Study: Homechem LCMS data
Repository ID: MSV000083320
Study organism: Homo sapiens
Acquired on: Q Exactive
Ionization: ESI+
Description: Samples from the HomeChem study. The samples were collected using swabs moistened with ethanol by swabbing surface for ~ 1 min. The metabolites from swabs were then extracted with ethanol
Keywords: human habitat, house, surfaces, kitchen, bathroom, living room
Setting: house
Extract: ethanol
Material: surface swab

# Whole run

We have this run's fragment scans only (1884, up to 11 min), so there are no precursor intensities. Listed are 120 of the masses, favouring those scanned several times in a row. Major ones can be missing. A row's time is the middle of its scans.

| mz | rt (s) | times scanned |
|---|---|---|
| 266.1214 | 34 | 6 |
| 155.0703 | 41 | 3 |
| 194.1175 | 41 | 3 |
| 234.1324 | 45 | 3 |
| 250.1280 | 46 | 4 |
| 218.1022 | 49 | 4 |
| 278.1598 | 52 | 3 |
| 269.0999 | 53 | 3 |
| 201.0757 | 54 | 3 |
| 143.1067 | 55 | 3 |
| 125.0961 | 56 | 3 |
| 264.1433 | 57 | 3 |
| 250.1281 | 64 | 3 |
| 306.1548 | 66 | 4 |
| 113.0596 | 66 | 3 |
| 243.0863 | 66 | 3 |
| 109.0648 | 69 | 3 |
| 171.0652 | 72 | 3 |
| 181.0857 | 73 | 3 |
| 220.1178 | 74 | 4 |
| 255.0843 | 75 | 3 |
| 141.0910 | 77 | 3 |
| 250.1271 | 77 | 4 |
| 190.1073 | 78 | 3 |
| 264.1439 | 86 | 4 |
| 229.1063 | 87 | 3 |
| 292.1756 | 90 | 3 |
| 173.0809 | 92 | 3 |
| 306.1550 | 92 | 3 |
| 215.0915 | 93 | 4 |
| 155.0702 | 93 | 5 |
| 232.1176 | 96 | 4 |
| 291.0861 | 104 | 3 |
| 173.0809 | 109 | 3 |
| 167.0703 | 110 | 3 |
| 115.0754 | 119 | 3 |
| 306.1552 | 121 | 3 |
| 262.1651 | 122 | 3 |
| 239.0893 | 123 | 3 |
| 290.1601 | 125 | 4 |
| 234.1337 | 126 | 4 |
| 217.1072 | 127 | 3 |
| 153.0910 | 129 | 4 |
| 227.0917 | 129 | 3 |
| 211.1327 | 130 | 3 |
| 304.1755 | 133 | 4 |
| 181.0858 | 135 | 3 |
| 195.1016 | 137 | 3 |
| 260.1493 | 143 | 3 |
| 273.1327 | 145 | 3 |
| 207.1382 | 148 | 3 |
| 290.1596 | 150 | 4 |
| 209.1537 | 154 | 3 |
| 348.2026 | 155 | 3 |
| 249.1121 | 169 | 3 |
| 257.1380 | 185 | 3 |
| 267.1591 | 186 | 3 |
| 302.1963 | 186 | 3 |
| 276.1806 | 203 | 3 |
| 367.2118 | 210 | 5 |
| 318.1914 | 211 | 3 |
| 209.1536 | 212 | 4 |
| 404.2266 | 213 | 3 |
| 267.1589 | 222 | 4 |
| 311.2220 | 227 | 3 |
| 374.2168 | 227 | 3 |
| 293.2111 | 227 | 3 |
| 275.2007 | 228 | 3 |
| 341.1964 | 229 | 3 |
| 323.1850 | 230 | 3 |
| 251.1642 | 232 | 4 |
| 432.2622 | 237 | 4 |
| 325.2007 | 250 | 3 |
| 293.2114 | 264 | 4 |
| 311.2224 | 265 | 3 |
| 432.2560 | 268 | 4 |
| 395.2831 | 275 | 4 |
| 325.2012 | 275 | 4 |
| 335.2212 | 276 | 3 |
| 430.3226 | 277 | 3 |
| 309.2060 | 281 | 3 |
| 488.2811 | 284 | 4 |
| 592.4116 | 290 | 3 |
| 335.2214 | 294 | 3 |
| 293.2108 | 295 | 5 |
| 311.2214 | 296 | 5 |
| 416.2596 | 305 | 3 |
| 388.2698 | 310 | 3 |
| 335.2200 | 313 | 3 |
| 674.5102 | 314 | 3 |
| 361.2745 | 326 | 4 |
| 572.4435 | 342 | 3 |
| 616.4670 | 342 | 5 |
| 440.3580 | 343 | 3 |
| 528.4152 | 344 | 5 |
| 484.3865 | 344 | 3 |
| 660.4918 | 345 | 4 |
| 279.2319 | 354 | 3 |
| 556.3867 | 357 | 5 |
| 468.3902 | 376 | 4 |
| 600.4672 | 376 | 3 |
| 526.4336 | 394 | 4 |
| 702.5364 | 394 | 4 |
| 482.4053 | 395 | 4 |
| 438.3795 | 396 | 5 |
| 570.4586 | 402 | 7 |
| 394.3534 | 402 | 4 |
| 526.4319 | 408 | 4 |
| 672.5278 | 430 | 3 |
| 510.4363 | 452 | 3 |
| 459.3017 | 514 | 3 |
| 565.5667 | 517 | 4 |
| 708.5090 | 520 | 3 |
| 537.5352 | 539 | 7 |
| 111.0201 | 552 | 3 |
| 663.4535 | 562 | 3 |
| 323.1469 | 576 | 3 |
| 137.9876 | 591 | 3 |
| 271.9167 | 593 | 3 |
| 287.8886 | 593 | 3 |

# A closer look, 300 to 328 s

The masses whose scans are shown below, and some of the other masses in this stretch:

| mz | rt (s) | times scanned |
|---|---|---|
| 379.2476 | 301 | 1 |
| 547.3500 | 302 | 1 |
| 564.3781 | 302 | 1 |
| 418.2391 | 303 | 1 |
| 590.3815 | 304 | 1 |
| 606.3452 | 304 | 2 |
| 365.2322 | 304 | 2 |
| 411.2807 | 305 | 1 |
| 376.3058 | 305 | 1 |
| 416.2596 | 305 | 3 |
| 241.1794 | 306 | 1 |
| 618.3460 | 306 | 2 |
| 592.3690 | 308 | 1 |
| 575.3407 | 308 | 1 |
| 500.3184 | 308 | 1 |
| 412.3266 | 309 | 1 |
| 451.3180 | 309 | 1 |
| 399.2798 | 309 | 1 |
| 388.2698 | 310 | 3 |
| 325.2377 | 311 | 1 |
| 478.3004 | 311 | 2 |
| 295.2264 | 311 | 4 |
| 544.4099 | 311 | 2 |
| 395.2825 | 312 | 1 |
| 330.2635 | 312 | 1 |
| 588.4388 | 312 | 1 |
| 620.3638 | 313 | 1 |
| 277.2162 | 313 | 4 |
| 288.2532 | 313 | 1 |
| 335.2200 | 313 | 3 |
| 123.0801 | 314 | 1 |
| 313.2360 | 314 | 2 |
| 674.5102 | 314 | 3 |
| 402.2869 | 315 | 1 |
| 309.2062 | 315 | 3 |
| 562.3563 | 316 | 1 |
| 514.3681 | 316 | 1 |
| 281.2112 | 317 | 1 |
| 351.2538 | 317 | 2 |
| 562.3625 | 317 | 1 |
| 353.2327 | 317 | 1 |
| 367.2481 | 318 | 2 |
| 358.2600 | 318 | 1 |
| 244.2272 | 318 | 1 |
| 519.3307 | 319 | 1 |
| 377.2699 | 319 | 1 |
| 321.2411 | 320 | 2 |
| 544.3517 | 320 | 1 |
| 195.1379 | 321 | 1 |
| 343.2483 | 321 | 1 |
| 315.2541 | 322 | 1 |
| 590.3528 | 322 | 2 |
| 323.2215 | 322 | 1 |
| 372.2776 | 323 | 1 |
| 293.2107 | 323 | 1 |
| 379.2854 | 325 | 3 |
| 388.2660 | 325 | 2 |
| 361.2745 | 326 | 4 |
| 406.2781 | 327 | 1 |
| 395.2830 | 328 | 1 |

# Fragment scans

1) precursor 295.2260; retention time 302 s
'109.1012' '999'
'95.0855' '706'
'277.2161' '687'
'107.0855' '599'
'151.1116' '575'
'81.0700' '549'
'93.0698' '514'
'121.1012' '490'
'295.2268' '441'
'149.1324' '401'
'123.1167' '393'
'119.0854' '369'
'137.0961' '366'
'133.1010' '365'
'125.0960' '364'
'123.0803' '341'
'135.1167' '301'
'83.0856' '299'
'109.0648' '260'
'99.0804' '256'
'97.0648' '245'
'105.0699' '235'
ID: Ion formula C18H31O3+; adduct and structure open. (p = 1.00).
Assigned peaks:
- 81.0700: C6H9+
- 83.0856: C6H11+
- 93.0698: C7H9+
- 95.0855: C7H11+
- 97.0648: C6H9O+ loss of C12H22O2
- 99.0804: C6H11O+ loss of C12H20O2
- 105.0699: C8H9+ loss of C10H22O3
- 107.0855: C8H11+ loss of C10H20O3
- 109.0648: C7H9O+ loss of C11H22O2
- 109.1012: C8H13+ loss of C10H18O3
- 119.0854: C9H11+ loss of C9H20O3
- 123.1167: C9H15+ loss of C9H16O3
- 125.0960: C8H13O+ loss of C10H18O2
- 133.1010: C10H13+ loss of C8H18O3
- 135.1167: C10H15+ loss of C8H16O3
- 137.0961: C9H13O+ loss of C9H18O2
- 149.1324: C11H17+ loss of C7H14O3
- 151.1116: C10H15O+ loss of C8H16O2
- 277.2161: C18H29O2+ loss of H2O
- 295.2268: C18H31O3+ precursor

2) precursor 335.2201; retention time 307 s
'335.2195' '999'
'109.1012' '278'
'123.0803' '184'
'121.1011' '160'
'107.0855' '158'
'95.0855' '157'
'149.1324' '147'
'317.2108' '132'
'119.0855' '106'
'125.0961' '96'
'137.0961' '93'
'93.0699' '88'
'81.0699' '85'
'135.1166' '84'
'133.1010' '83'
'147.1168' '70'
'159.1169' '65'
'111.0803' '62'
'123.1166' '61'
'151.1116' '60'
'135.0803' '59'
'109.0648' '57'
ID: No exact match. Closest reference: a known compound, CC1=C(CCC(C)CC(=O)O)C2(C)CCCC(C)(C)C2C(=O)C1 ([M+H]+ 321.2424), shifted by +13.9793 (+O -H2). Ion C20H31O4+, neutral C20H30O4. Most simply CH2 oxidized to a carbonyl, position undetermined. The scaffold is a hypothesis.
Assigned peaks:
- 81.0699: C6H9+
- 93.0699: C7H9+
- 95.0855: C7H11+
- 107.0855: C8H11+
- 109.0648: C7H9O+
- 109.1012: C8H13+
- 119.0855: C9H11+
- 123.1166: C9H15+
- 125.0961: C8H13O+
- 133.1010: C10H13+
- 135.0803: C9H11O+
- 135.1166: C10H15+
- 137.0961: C9H13O+ loss of C11H18O3
- 147.1168: C11H15+ loss of C9H16O4
- 149.1324: C11H17+ loss of C9H14O4
- 151.1116: C10H15O+ loss of C10H16O3
- 159.1169: C12H15+ loss of C8H16O4
- 317.2108: C20H29O3+ loss of H2O
- 335.2195: C20H31O4+ precursor

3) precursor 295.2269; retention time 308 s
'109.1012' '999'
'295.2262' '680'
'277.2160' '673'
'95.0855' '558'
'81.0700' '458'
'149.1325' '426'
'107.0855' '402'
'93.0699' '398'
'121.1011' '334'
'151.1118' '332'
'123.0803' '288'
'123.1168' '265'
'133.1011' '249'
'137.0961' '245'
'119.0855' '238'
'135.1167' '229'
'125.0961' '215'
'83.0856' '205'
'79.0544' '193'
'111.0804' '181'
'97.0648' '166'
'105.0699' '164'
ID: Ion formula C18H31O3+; adduct and structure open. (p = 1.00).
Assigned peaks:
- 79.0544: C6H7+
- 81.0700: C6H9+
- 83.0856: C6H11+
- 93.0699: C7H9+
- 95.0855: C7H11+
- 97.0648: C6H9O+ loss of C12H22O2
- 105.0699: C8H9+ loss of C10H22O3
- 107.0855: C8H11+ loss of C10H20O3
- 109.1012: C8H13+ loss of C10H18O3
- 111.0804: C7H11O+ loss of C11H20O2
- 119.0855: C9H11+ loss of C9H20O3
- 123.1168: C9H15+ loss of C9H16O3
- 125.0961: C8H13O+ loss of C10H18O2
- 133.1011: C10H13+ loss of C8H18O3
- 135.1167: C10H15+ loss of C8H16O3
- 137.0961: C9H13O+ loss of C9H18O2
- 149.1325: C11H17+ loss of C7H14O3
- 151.1118: C10H15O+ loss of C8H16O2
- 277.2160: C18H29O2+ loss of H2O
- 295.2262: C18H31O3+ precursor

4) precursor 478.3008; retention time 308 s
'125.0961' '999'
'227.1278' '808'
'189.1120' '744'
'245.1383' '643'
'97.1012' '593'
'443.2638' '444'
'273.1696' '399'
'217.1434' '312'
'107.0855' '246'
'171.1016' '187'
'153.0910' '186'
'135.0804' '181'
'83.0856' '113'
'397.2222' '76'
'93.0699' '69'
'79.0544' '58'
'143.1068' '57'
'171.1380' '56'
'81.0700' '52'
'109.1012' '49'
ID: Likely formula C23H40O9 ([M+NH4]+, ion C23H44NO9+). (p = 0.99). Class: Glycerolipids.
Ranked candidates for C23H40O9 [M+NH4]+:
- CCOC(=O)CCCCCCCC(=O)OCC(O)COC(=O)CCCCCCCC(=O)O (in silico), p=8%
- CCOC(=O)CCCCCCCC(=O)OCC(CO)OC(=O)CCCCCCCC(=O)O (in silico), p=6%
- CCOC(=O)CCCCCCCC(=O)OC(CO)COC(=O)CCCCCCCC(=O)O (in silico), p=3%
- none of these, p=83%
Assigned peaks:
- 79.0544: C6H7+
- 81.0700: C6H9+
- 83.0856: C6H11+
- 93.0699: C7H9+
- 97.1012: C7H13+
- 107.0855: C8H11+
- 109.1012: C8H13+
- 125.0961: C8H13O+
- 135.0804: C9H11O+
- 143.1068: C8H15O2+
- 153.0910: C9H13O2+
- 171.1016: C9H15O3+
- 171.1380: C10H19O2+
- 189.1120: C9H17O4+
- 217.1434: C11H21O4+
- 227.1278: C12H19O4+
- 245.1383: C12H21O5+
- 273.1696: C14H25O5+
- 397.2222: C21H33O7+
- 443.2638: C23H39O8+ loss of H2O + NH3

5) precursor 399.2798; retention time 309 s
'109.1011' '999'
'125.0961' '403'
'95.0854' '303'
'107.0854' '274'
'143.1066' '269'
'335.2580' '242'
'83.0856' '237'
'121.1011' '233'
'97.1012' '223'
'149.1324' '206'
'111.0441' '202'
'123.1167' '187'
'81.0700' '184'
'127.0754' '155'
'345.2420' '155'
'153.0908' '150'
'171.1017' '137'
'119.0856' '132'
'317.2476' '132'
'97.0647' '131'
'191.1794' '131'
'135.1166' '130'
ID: Fragments with one fitting formula: 171.1017 C9H15O3+, 149.1324 C11H17+, 143.1066 C8H15O2+, 135.1166 C10H15+, 127.0754 C7H11O2+, 125.0961 C8H13O+, 123.1167 C9H15+, 119.0856 C9H11+, 111.0441 C6H7O2+, 109.1011 C8H13+, 107.0854 C8H11+, 97.1012 C7H13+, 97.0647 C6H9O+, 95.0854 C7H11+, 83.0856 C6H11+, 81.0700 C6H9+.

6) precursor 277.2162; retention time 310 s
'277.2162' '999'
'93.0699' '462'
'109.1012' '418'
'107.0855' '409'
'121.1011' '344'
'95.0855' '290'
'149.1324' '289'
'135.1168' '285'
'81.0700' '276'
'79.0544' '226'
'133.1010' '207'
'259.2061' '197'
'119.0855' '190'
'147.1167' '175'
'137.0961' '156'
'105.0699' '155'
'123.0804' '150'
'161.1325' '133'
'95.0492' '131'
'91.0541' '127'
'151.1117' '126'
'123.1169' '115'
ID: Ion formula C18H29O2+; adduct and structure open. (p = 1.00).
Assigned peaks:
- 79.0544: C6H7+ loss of C12H22O2
- 81.0700: C6H9+ loss of C12H20O2
- 91.0541: C7H7+ loss of C11H22O2
- 93.0699: C7H9+ loss of C11H20O2
- 95.0492: C6H7O+ loss of C12H22O
- 95.0855: C7H11+ loss of C11H18O2
- 105.0699: C8H9+ loss of C10H20O2
- 107.0855: C8H11+ loss of C10H18O2
- 109.1012: C8H13+ loss of C10H16O2
- 119.0855: C9H11+ loss of C9H18O2
- 123.1169: C9H15+ loss of C9H14O2
- 133.1010: C10H13+ loss of C8H16O2
- 135.1168: C10H15+ loss of C8H14O2
- 137.0961: C9H13O+ loss of C9H16O
- 147.1167: C11H15+ loss of C7H14O2
- 149.1324: C11H17+ loss of C7H12O2
- 151.1117: C10H15O+ loss of C8H14O
- 161.1325: C12H17+ loss of C6H12O2
- 259.2061: C18H27O+ loss of H2O
- 277.2162: C18H29O2+ precursor

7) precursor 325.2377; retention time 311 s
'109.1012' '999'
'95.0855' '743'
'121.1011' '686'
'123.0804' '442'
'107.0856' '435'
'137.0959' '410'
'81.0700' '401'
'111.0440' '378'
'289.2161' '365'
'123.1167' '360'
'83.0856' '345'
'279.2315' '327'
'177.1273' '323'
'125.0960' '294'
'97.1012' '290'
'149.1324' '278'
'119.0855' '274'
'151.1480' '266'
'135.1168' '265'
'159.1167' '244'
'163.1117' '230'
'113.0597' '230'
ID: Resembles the [M+H-H2O]+ spectrum of FA 18:2;O3 (m/z 311.2217); the precursor differs by +CH2. Ion formula C19H33O4+. The formula is firmer than the structure.
Assigned peaks:
- 81.0700: C6H9+
- 83.0856: C6H11+
- 95.0855: C7H11+
- 97.1012: C7H13+
- 107.0856: C8H11+
- 109.1012: C8H13+
- 119.0855: C9H11+
- 123.1167: C9H15+
- 125.0960: C8H13O+
- 135.1168: C10H15+ loss of C9H18O4
- 137.0959: C9H13O+ loss of C10H20O3
- 149.1324: C11H17+ loss of C8H16O4
- 159.1167: C12H15+
- 163.1117: C11H15O+ loss of C8H18O3
- 177.1273: C12H17O+ loss of C7H16O3
- 289.2161: C19H29O2+ loss of 2 H2O

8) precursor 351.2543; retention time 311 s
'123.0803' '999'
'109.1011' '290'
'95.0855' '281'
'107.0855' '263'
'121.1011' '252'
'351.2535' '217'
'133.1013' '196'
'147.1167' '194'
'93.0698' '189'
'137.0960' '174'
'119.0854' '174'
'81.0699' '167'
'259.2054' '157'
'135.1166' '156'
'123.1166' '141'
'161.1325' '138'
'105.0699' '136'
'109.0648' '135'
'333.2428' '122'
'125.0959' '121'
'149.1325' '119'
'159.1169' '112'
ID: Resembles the [M+H]+ spectrum of 6-Oxocativic acid (CC1=CC(=O)C2C(C)(C)CCCC2(C)C1CCC(C)CC(=O)O, m/z 321.2424); the precursor differs by +CH2O. Ion C21H35O4+, neutral C21H34O4. The formula is firmer than the structure.
Assigned peaks:
- 81.0699: C6H9+
- 93.0698: C7H9+
- 95.0855: C7H11+
- 105.0699: C8H9+
- 107.0855: C8H11+
- 109.0648: C7H9O+
- 109.1011: C8H13+
- 119.0854: C9H11+
- 123.1166: C9H15+
- 125.0959: C8H13O+
- 133.1013: C10H13+
- 135.1166: C10H15+
- 137.0960: C9H13O+
- 147.1167: C11H15+
- 149.1325: C11H17+
- 159.1169: C12H15+ loss of C9H20O4
- 161.1325: C12H17+ loss of C9H18O4
- 333.2428: C21H33O3+ loss of H2O
- 351.2535: C21H35O4+ precursor

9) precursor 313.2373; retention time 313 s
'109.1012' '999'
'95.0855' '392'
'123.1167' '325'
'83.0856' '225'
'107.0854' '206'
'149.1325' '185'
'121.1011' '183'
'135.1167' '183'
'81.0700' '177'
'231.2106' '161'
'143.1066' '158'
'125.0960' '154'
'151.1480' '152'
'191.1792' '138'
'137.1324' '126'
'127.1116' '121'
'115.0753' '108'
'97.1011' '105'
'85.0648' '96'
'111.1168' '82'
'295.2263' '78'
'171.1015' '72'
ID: Level 3: related to the [M+H]+ ion of Nephrosteranic acid, CCCCCCCCCCCC1OC(=O)C(C)C1C(=O)O, with +CH2 (+14.0157 Da). So [M+H]+ of C18H32O4. The scaffold is a hypothesis.
Assigned peaks:
- 81.0700: C6H9+
- 83.0856: C6H11+
- 95.0855: C7H11+
- 97.1011: C7H13+
- 107.0854: C8H11+
- 109.1012: C8H13+
- 111.1168: C8H15+
- 123.1167: C9H15+ loss of C9H18O4
- 125.0960: C8H13O+ loss of C10H20O3
- 135.1167: C10H15+ loss of C8H18O4
- 137.1324: C10H17+ loss of C8H16O4
- 149.1325: C11H17+ loss of C7H16O4
- 151.1480: C11H19+ loss of C7H14O4
- 191.1792: C14H23+ loss of C4H10O4
- 231.2106: C17H27+
- 295.2263: C18H31O3+ loss of H2O

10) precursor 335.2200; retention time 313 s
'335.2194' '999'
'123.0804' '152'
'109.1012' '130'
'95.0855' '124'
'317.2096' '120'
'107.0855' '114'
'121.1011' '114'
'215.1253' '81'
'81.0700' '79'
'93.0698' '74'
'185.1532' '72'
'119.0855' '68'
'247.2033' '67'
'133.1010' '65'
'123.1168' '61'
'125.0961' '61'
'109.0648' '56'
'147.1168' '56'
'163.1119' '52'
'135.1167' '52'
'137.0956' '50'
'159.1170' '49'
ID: Ion formula C18H32NaO4+; adduct and structure open. This ion alone may not settle the call. (p = 0.98).
Assigned peaks:
- 81.0700: C6H9+
- 93.0698: C7H9+
- 95.0855: C7H11+
- 107.0855: C8H11+
- 109.0648: C7H9O+
- 109.1012: C8H13+
- 119.0855: C9H11+
- 123.1168: C9H15+
- 125.0961: C8H13O+
- 133.1010: C10H13+
- 135.1167: C10H15+
- 137.0956: C9H13O+ loss of C9H19NaO3
- 147.1168: C11H15+
- 159.1170: C12H15+
- 163.1119: C11H15O+
- 185.1532: C11H21O2+ loss of C7H11NaO2
- 215.1253: C9H20NaO4+ loss of C9H12
- 247.2033: C15H28NaO+ loss of C3H4O3
- 317.2096: C18H30NaO3+ loss of H2O
- 335.2194: C18H32NaO4+ precursor

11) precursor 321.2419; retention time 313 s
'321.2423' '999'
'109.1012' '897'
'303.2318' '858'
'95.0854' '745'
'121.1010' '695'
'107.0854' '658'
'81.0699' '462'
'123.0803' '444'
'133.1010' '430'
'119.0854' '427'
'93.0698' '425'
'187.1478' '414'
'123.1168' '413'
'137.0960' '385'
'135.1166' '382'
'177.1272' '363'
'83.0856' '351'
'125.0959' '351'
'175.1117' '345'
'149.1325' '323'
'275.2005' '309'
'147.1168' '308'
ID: Ion formula C20H33O3+; adduct and structure open. (p = 1.00).
Assigned peaks:
- 81.0699: C6H9+
- 83.0856: C6H11+
- 93.0698: C7H9+
- 95.0854: C7H11+
- 107.0854: C8H11+
- 109.1012: C8H13+
- 119.0854: C9H11+
- 123.1168: C9H15+ loss of C11H18O3
- 125.0959: C8H13O+ loss of C12H20O2
- 133.1010: C10H13+ loss of C10H20O3
- 135.1166: C10H15+ loss of C10H18O3
- 137.0960: C9H13O+ loss of C11H20O2
- 147.1168: C11H15+ loss of C9H18O3
- 149.1325: C11H17+ loss of C9H16O3
- 175.1117: C12H15O+ loss of C8H18O2
- 177.1272: C12H17O+ loss of C8H16O2
- 187.1478: C14H19+ loss of C6H14O3
- 275.2005: C18H27O2+ loss of C2H6O
- 303.2318: C20H31O2+ loss of H2O
- 321.2423: C20H33O3+ precursor

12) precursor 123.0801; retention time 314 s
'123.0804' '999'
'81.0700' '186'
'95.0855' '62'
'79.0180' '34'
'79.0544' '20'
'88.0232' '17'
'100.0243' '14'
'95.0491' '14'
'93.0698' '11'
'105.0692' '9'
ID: Likely formula C8H10O ([M+H]+, ion C8H11O+). (p = 0.98).
Ranked candidates for C8H10O [M+H]+:
- 4-Ethylphenol, CCc1ccc(O)cc1, p=5%
- 1-Phenylethanol, CC(O)c1ccccc1, p=5%
- 2-Methylbenzyl alcohol, Cc1ccccc1CO, p=4%
- 2,6-Xylenol, Cc1cccc(C)c1O, p=3%
- none of these, p=83%
Assigned peaks:
- 79.0180: C5H3O+ loss of C3H8
- 79.0544: C6H7+ loss of C2H4O
- 81.0700: C6H9+ loss of C2H2O
- 93.0698: C7H9+ loss of CH2O
- 95.0491: C6H7O+ loss of C2H4
- 95.0855: C7H11+ loss of CO
- 105.0692: C8H9+ loss of H2O

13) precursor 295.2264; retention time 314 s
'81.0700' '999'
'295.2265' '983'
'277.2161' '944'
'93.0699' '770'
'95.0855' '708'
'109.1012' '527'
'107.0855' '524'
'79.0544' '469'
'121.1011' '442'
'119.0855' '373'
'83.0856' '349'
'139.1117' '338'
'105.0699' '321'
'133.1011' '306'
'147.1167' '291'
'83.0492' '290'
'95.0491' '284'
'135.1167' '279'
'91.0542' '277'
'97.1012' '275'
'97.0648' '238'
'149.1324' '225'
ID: Ion formula C18H31O3+; adduct and structure open. (p = 1.00).
Assigned peaks:
- 79.0544: C6H7+
- 81.0700: C6H9+
- 83.0492: C5H7O+
- 83.0856: C6H11+
- 91.0542: C7H7+
- 93.0699: C7H9+
- 95.0491: C6H7O+
- 95.0855: C7H11+
- 97.0648: C6H9O+ loss of C12H22O2
- 97.1012: C7H13+ loss of C11H18O3
- 105.0699: C8H9+ loss of C10H22O3
- 107.0855: C8H11+ loss of C10H20O3
- 109.1012: C8H13+ loss of C10H18O3
- 119.0855: C9H11+ loss of C9H20O3
- 133.1011: C10H13+ loss of C8H18O3
- 135.1167: C10H15+ loss of C8H16O3
- 139.1117: C9H15O+ loss of C9H16O2
- 147.1167: C11H15+ loss of C7H16O3
- 149.1324: C11H17+ loss of C7H14O3
- 277.2161: C18H29O2+ loss of H2O
- 295.2265: C18H31O3+ precursor

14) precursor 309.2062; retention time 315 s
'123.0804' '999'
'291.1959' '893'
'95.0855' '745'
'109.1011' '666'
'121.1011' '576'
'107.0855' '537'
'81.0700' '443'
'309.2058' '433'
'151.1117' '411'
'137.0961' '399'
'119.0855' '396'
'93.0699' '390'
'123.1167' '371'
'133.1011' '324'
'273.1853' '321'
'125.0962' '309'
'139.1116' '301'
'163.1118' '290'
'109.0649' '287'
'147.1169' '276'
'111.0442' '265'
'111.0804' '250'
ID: Ion formula C18H29O4+; adduct and structure open. (p = 1.00).
Assigned peaks:
- 81.0700: C6H9+
- 93.0699: C7H9+
- 95.0855: C7H11+
- 107.0855: C8H11+
- 109.0649: C7H9O+
- 109.1011: C8H13+
- 111.0442: C6H7O2+ loss of C12H22O2
- 111.0804: C7H11O+ loss of C11H18O3
- 119.0855: C9H11+ loss of C9H18O4
- 123.1167: C9H15+ loss of C9H14O4
- 125.0962: C8H13O+ loss of C10H16O3
- 133.1011: C10H13+ loss of C8H16O4
- 137.0961: C9H13O+ loss of C9H16O3
- 139.1116: C9H15O+ loss of C9H14O3
- 147.1169: C11H15+ loss of C7H14O4
- 151.1117: C10H15O+ loss of C8H14O3
- 163.1118: C11H15O+ loss of C7H14O3
- 273.1853: C18H25O2+ loss of 2 H2O
- 291.1959: C18H27O3+ loss of H2O
- 309.2058: C18H29O4+ precursor

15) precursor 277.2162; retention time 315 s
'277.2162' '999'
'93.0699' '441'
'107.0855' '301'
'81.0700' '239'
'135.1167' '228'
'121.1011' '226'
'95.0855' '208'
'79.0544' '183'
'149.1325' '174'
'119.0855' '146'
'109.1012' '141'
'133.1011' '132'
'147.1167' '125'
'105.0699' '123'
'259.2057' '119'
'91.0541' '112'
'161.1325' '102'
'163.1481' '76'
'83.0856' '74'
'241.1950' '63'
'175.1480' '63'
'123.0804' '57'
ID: Ion formula C18H29O2+; adduct and structure open. (p = 1.00).
Assigned peaks:
- 79.0544: C6H7+ loss of C12H22O2
- 81.0700: C6H9+ loss of C12H20O2
- 83.0856: C6H11+ loss of C12H18O2
- 91.0541: C7H7+ loss of C11H22O2
- 93.0699: C7H9+ loss of C11H20O2
- 95.0855: C7H11+ loss of C11H18O2
- 105.0699: C8H9+ loss of C10H20O2
- 107.0855: C8H11+ loss of C10H18O2
- 109.1012: C8H13+ loss of C10H16O2
- 119.0855: C9H11+ loss of C9H18O2
- 133.1011: C10H13+ loss of C8H16O2
- 135.1167: C10H15+ loss of C8H14O2
- 147.1167: C11H15+ loss of C7H14O2
- 149.1325: C11H17+ loss of C7H12O2
- 161.1325: C12H17+ loss of C6H12O2
- 163.1481: C12H19+ loss of C6H10O2
- 175.1480: C13H19+ loss of C5H10O2
- 241.1950: C18H25+ loss of 2 H2O
- 259.2057: C18H27O+ loss of H2O
- 277.2162: C18H29O2+ precursor

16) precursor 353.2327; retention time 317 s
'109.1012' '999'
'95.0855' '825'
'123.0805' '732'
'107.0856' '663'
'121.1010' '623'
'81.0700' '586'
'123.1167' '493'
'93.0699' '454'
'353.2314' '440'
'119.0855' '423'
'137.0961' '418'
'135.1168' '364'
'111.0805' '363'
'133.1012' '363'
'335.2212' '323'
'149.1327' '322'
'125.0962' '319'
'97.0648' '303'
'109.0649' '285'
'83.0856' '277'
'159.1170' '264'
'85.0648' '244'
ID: Ion formula C20H33O5+; adduct and structure open. This ion alone may not settle the call. (p = 0.97).
Assigned peaks:
- 81.0700: C6H9+
- 83.0856: C6H11+
- 85.0648: C5H9O+
- 93.0699: C7H9+
- 95.0855: C7H11+
- 97.0648: C6H9O+
- 107.0856: C8H11+
- 109.0649: C7H9O+
- 109.1012: C8H13+
- 111.0805: C7H11O+
- 119.0855: C9H11+
- 123.1167: C9H15+
- 125.0962: C8H13O+
- 133.1012: C10H13+
- 135.1168: C10H15+
- 137.0961: C9H13O+
- 149.1327: C11H17+
- 159.1170: C12H15+ loss of C8H18O5
- 335.2212: C20H31O4+ loss of H2O
- 353.2314: C20H33O5+ precursor

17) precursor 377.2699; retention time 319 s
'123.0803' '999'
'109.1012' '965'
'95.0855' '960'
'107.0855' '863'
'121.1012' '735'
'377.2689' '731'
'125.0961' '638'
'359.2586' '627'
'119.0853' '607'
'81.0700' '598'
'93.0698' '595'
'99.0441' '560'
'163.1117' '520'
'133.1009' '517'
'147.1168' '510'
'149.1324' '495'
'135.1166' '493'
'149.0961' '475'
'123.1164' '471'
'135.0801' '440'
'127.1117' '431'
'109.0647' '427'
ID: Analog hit: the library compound | CC1=C(CCC(C)CC(=O)O)C2(C)CCCC(C)(C)C2C(=O)C1 | [M+H]+ | delta +56.0262 | +C3H4O. So [M+H]+ of C23H36O4. The formula is firmer than the structure.
Assigned peaks:
- 81.0700: C6H9+
- 93.0698: C7H9+
- 95.0855: C7H11+
- 107.0855: C8H11+
- 109.0647: C7H9O+
- 109.1012: C8H13+
- 119.0853: C9H11+
- 123.1164: C9H15+
- 133.1009: C10H13+
- 135.0801: C9H11O+
- 135.1166: C10H15+
- 147.1168: C11H15+
- 149.0961: C10H13O+
- 149.1324: C11H17+
- 163.1117: C11H15O+
- 359.2586: C23H35O3+ loss of H2O
- 377.2689: C23H37O4+ precursor

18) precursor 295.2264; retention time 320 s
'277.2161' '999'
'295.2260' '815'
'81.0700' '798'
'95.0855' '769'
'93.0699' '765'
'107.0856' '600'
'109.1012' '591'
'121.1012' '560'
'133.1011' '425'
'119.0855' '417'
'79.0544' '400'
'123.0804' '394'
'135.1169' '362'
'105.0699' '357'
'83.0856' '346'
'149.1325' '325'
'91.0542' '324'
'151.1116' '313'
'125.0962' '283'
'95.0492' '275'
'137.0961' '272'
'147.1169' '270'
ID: Ion formula C18H31O3+; adduct and structure open. (p = 1.00).
Assigned peaks:
- 79.0544: C6H7+
- 81.0700: C6H9+
- 83.0856: C6H11+
- 91.0542: C7H7+
- 93.0699: C7H9+
- 95.0492: C6H7O+
- 95.0855: C7H11+
- 105.0699: C8H9+ loss of C10H22O3
- 107.0856: C8H11+ loss of C10H20O3
- 109.1012: C8H13+ loss of C10H18O3
- 119.0855: C9H11+ loss of C9H20O3
- 125.0962: C8H13O+ loss of C10H18O2
- 133.1011: C10H13+ loss of C8H18O3
- 135.1169: C10H15+ loss of C8H16O3
- 137.0961: C9H13O+ loss of C9H18O2
- 147.1169: C11H15+ loss of C7H16O3
- 149.1325: C11H17+ loss of C7H14O3
- 151.1116: C10H15O+ loss of C8H16O2
- 277.2161: C18H29O2+ loss of H2O
- 295.2260: C18H31O3+ precursor

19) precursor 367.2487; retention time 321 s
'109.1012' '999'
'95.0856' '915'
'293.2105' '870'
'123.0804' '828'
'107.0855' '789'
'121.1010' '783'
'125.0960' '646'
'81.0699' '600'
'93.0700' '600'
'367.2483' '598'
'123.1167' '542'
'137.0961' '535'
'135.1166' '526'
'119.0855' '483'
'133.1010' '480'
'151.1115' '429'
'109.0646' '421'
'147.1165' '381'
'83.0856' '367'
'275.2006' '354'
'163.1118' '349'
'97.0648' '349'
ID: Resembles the [M+H-H2O]+ spectrum of FA 18:2;O3 (m/z 311.2217); the precursor differs by +C3H4O. That gives C21H35O5+. The formula is firmer than the structure.
Assigned peaks:
- 81.0699: C6H9+
- 83.0856: C6H11+
- 93.0700: C7H9+
- 95.0856: C7H11+
- 97.0648: C6H9O+
- 107.0855: C8H11+
- 109.0646: C7H9O+
- 109.1012: C8H13+
- 119.0855: C9H11+
- 123.1167: C9H15+
- 125.0960: C8H13O+
- 133.1010: C10H13+
- 135.1166: C10H15+
- 137.0961: C9H13O+
- 147.1165: C11H15+
- 151.1115: C10H15O+
- 163.1118: C11H15O+
- 275.2006: C18H27O2+ loss of C3H8O3
- 293.2105: C18H29O3+ loss of C3H6O2
- 367.2483: C21H35O5+ precursor

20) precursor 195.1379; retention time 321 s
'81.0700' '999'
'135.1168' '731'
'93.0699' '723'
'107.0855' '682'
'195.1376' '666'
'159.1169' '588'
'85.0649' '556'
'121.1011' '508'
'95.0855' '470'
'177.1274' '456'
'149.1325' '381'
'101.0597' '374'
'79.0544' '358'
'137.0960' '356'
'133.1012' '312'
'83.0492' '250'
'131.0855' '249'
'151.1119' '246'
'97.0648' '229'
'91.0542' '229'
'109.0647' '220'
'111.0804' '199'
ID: Ion formula C12H19O2+; adduct and structure open. (p = 1.00).
Assigned peaks:
- 79.0544: C6H7+ loss of C6H12O2
- 81.0700: C6H9+ loss of C6H10O2
- 83.0492: C5H7O+ loss of C7H12O
- 85.0649: C5H9O+ loss of C7H10O
- 91.0542: C7H7+ loss of C5H12O2
- 93.0699: C7H9+ loss of C5H10O2
- 95.0855: C7H11+ loss of C5H8O2
- 97.0648: C6H9O+ loss of C6H10O
- 101.0597: C5H9O2+ loss of C7H10
- 107.0855: C8H11+ loss of C4H8O2
- 109.0647: C7H9O+ loss of C5H10O
- 111.0804: C7H11O+ loss of C5H8O
- 131.0855: C10H11+
- 133.1012: C10H13+ loss of C2H6O2
- 135.1168: C10H15+ loss of C2H4O2
- 137.0960: C9H13O+ loss of C3H6O
- 149.1325: C11H17+ loss of CH2O2
- 151.1119: C10H15O+ loss of C2H4O
- 159.1169: C12H15+ loss of 2 H2O
- 177.1274: C12H17O+ loss of H2O
- 195.1376: C12H19O2+ precursor

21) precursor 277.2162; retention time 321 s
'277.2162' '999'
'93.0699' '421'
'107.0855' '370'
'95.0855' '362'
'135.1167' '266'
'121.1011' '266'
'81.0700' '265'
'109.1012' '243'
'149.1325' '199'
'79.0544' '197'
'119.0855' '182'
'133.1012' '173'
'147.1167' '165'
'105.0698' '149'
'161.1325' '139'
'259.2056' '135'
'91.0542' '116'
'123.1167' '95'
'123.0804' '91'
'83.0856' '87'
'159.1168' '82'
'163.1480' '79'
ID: Ion formula C18H29O2+; adduct and structure open. (p = 1.00). Class: Prenol lipids.
Assigned peaks:
- 79.0544: C6H7+ loss of C12H22O2
- 81.0700: C6H9+ loss of C12H20O2
- 83.0856: C6H11+ loss of C12H18O2
- 91.0542: C7H7+ loss of C11H22O2
- 93.0699: C7H9+ loss of C11H20O2
- 95.0855: C7H11+ loss of C11H18O2
- 105.0698: C8H9+ loss of C10H20O2
- 107.0855: C8H11+ loss of C10H18O2
- 109.1012: C8H13+ loss of C10H16O2
- 119.0855: C9H11+ loss of C9H18O2
- 123.1167: C9H15+ loss of C9H14O2
- 133.1012: C10H13+ loss of C8H16O2
- 135.1167: C10H15+ loss of C8H14O2
- 147.1167: C11H15+ loss of C7H14O2
- 149.1325: C11H17+ loss of C7H12O2
- 159.1168: C12H15+ loss of C6H14O2
- 161.1325: C12H17+ loss of C6H12O2
- 163.1480: C12H19+ loss of C6H10O2
- 259.2056: C18H27O+ loss of H2O
- 277.2162: C18H29O2+ precursor

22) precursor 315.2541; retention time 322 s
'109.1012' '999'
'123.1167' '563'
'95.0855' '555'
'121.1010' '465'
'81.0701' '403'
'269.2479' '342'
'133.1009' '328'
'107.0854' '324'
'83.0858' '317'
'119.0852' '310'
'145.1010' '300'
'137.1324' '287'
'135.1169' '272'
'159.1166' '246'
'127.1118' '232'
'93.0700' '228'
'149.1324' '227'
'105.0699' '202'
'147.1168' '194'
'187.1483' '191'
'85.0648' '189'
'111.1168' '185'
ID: Ion formula C18H35O4+; adduct and structure open. (p = 1.00).
Assigned peaks:
- 81.0701: C6H9+
- 83.0858: C6H11+
- 85.0648: C5H9O+
- 93.0700: C7H9+
- 95.0855: C7H11+
- 105.0699: C8H9+
- 107.0854: C8H11+
- 109.1012: C8H13+
- 111.1168: C8H15+
- 119.0852: C9H11+
- 123.1167: C9H15+ loss of C9H20O4
- 127.1118: C8H15O+ loss of C10H20O3
- 133.1009: C10H13+
- 135.1169: C10H15+
- 137.1324: C10H17+ loss of C8H18O4
- 145.1010: C11H13+
- 147.1168: C11H15+
- 149.1324: C11H17+
- 159.1166: C12H15+
- 269.2479: C17H33O2+ loss of CH2O2

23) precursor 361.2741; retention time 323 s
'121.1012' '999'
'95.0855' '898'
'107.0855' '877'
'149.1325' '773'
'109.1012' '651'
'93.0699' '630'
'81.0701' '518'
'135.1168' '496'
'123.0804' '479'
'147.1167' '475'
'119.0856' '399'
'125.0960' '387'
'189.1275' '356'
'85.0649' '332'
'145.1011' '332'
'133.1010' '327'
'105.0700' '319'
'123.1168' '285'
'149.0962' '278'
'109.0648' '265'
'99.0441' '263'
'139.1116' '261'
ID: Ion formula C23H37O3+; adduct and structure open. (p = 0.99).
Assigned peaks:
- 81.0701: C6H9+
- 85.0649: C5H9O+
- 93.0699: C7H9+
- 95.0855: C7H11+
- 99.0441: C5H7O2+
- 105.0700: C8H9+
- 107.0855: C8H11+
- 109.0648: C7H9O+
- 109.1012: C8H13+
- 119.0856: C9H11+
- 123.1168: C9H15+
- 125.0960: C8H13O+
- 133.1010: C10H13+
- 135.1168: C10H15+
- 139.1116: C9H15O+
- 145.1011: C11H13+
- 147.1167: C11H15+
- 149.0962: C10H13O+
- 149.1325: C11H17+
- 189.1275: C13H17O+ loss of C10H20O2

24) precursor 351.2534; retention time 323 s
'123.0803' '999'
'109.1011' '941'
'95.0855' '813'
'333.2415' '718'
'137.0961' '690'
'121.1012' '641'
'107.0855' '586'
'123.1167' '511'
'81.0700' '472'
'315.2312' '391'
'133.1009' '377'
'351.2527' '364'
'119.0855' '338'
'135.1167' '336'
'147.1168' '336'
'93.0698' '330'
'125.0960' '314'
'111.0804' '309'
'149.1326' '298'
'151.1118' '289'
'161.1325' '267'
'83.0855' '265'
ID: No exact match. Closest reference: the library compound, CC1=C(CCC(C)CC(=O)O)C2(C)CCCC(C)(C)C2C(=O)C1 ([M+H]+ 321.2424), shifted by +30.0106 (+CH2O). Likely C21H34O4, observed as [M+H]+. Treat the relationship as a lead only.
Assigned peaks:
- 81.0700: C6H9+
- 83.0855: C6H11+
- 93.0698: C7H9+
- 95.0855: C7H11+
- 107.0855: C8H11+
- 109.1011: C8H13+
- 111.0804: C7H11O+
- 119.0855: C9H11+
- 123.1167: C9H15+
- 125.0960: C8H13O+
- 133.1009: C10H13+
- 135.1167: C10H15+
- 137.0961: C9H13O+
- 147.1168: C11H15+
- 149.1326: C11H17+
- 151.1118: C10H15O+
- 161.1325: C12H17+ loss of C9H18O4
- 315.2312: C21H31O2+ loss of 2 H2O
- 333.2415: C21H33O3+ loss of H2O
- 351.2527: C21H35O4+ precursor

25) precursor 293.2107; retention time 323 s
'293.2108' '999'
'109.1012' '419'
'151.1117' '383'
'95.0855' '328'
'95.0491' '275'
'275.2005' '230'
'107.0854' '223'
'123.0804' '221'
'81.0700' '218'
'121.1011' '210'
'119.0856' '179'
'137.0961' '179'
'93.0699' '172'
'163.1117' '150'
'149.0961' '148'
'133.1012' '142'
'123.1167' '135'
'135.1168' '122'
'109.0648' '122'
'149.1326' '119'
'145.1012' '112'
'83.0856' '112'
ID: Ion formula C18H29O3+; adduct and structure open. (p = 1.00).
Assigned peaks:
- 81.0700: C6H9+
- 83.0856: C6H11+
- 93.0699: C7H9+
- 95.0491: C6H7O+ loss of C12H22O2
- 95.0855: C7H11+ loss of C11H18O3
- 107.0854: C8H11+ loss of C10H18O3
- 109.0648: C7H9O+ loss of C11H20O2
- 109.1012: C8H13+ loss of C10H16O3
- 119.0856: C9H11+ loss of C9H18O3
- 123.1167: C9H15+ loss of C9H14O3
- 133.1012: C10H13+ loss of C8H16O3
- 135.1168: C10H15+ loss of C8H14O3
- 137.0961: C9H13O+ loss of C9H16O2
- 145.1012: C11H13+ loss of C7H16O3
- 149.0961: C10H13O+ loss of C8H16O2
- 149.1326: C11H17+ loss of C7H12O3
- 151.1117: C10H15O+ loss of C8H14O2
- 163.1117: C11H15O+ loss of C7H14O2
- 275.2005: C18H27O2+ loss of H2O
- 293.2108: C18H29O3+ precursor

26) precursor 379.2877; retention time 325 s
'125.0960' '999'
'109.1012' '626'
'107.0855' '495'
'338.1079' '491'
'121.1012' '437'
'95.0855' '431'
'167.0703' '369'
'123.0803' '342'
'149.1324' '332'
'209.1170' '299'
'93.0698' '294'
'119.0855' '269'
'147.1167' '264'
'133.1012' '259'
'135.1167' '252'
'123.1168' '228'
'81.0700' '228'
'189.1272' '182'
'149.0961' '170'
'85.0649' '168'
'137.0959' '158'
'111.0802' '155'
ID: C20H43O4S+ fits the precursor's mass; [M+H]+ of C20H42O4S. Structure not assigned.
Assigned peaks:
- 81.0700: C6H9+
- 85.0649: C5H9O+
- 93.0698: C7H9+
- 95.0855: C7H11+
- 107.0855: C8H11+
- 109.1012: C8H13+
- 111.0802: C7H11O+
- 119.0855: C9H11+
- 123.1168: C9H15+
- 125.0960: C8H13O+
- 133.1012: C10H13+
- 135.1167: C10H15+
- 137.0959: C9H13O+
- 147.1167: C11H15+
- 149.0961: C10H13O+
- 149.1324: C11H17+

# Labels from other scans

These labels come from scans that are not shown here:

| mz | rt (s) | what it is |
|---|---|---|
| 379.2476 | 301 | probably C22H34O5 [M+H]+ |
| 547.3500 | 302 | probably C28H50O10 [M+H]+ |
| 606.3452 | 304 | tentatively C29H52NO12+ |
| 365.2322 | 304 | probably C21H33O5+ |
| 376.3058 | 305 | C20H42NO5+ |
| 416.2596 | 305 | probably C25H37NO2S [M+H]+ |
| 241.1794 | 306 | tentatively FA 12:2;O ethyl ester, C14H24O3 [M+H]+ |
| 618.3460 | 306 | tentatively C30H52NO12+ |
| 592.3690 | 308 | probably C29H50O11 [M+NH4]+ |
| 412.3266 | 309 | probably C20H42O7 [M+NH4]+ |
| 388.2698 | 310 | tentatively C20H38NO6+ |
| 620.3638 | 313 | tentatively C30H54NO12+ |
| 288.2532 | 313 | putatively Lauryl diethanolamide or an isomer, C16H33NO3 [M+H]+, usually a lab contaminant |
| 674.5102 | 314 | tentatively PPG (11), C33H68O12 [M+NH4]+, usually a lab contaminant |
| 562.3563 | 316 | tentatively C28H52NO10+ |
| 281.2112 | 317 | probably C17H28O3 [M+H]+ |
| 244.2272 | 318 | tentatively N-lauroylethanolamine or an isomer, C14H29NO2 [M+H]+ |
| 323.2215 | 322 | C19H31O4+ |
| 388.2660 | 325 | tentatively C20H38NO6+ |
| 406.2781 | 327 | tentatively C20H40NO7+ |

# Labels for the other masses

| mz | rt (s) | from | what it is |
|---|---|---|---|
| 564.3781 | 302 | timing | probably [M+NH4]+ of the molecule that gives 547.3500 (C28H50O10) |
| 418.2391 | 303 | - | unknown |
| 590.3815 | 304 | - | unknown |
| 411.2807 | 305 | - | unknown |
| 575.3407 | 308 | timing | probably [M+H]+ of the molecule that gives 592.3690 (C29H50O11) |
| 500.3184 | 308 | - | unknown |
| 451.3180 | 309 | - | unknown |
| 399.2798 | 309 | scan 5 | unknown |
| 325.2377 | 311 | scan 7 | C19H33O4+ |
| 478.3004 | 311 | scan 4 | probably C23H40O9 [M+NH4]+ |
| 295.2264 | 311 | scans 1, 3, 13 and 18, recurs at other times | C18H31O3+ (perhaps background, or a peak's tail) |
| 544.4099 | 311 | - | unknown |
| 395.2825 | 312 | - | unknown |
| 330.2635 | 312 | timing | probably [M+NH4]+ of the molecule that gives 313.2360 (C18H32O4) |
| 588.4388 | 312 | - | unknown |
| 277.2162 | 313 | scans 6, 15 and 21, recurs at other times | C18H29O2+ (perhaps background, or a peak's tail) |
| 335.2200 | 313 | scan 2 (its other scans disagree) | probably C20H30O4 [M+H]+ |
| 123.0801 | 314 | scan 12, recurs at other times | probably C8H10O [M+H]+ (perhaps background, or a peak's tail) |
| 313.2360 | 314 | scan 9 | probably C18H32O4 [M+H]+ |
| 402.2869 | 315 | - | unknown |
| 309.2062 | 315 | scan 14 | C18H29O4+ |
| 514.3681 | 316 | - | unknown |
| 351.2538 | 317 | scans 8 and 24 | probably C21H34O4 [M+H]+ |
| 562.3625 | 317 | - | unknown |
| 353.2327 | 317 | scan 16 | probably C20H33O5+ |
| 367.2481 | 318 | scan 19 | C21H35O5+ |
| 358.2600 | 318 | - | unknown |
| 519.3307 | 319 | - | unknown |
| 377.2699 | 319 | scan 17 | probably C23H36O4 [M+H]+ |
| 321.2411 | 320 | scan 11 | C20H33O3+ |
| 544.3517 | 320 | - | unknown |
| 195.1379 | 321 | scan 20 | C12H19O2+ |
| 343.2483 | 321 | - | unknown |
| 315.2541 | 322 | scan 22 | C18H35O4+ |
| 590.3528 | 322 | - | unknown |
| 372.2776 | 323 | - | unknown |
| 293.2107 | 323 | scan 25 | C18H29O3+ |
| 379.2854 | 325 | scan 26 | probably C20H42O4S [M+H]+ |
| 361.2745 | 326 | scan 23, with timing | C23H37O3+, though it may just be [M+H-H2O]+ of the molecule that gives 379.2854 (C20H42O4S) |
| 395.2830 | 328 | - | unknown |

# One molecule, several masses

- At 302 s, 2 masses probably come from one molecule, C28H50O10: 547.3500 [M+H]+ and 564.3781 [M+NH4]+.
- At 308 s, 2 masses probably come from one molecule, C29H50O11: 592.3690 [M+NH4]+ and 575.3407 [M+H]+.
- At 314 s, 2 masses probably come from one molecule, C18H32O4: 313.2360 [M+H]+ and 330.2635 [M+NH4]+.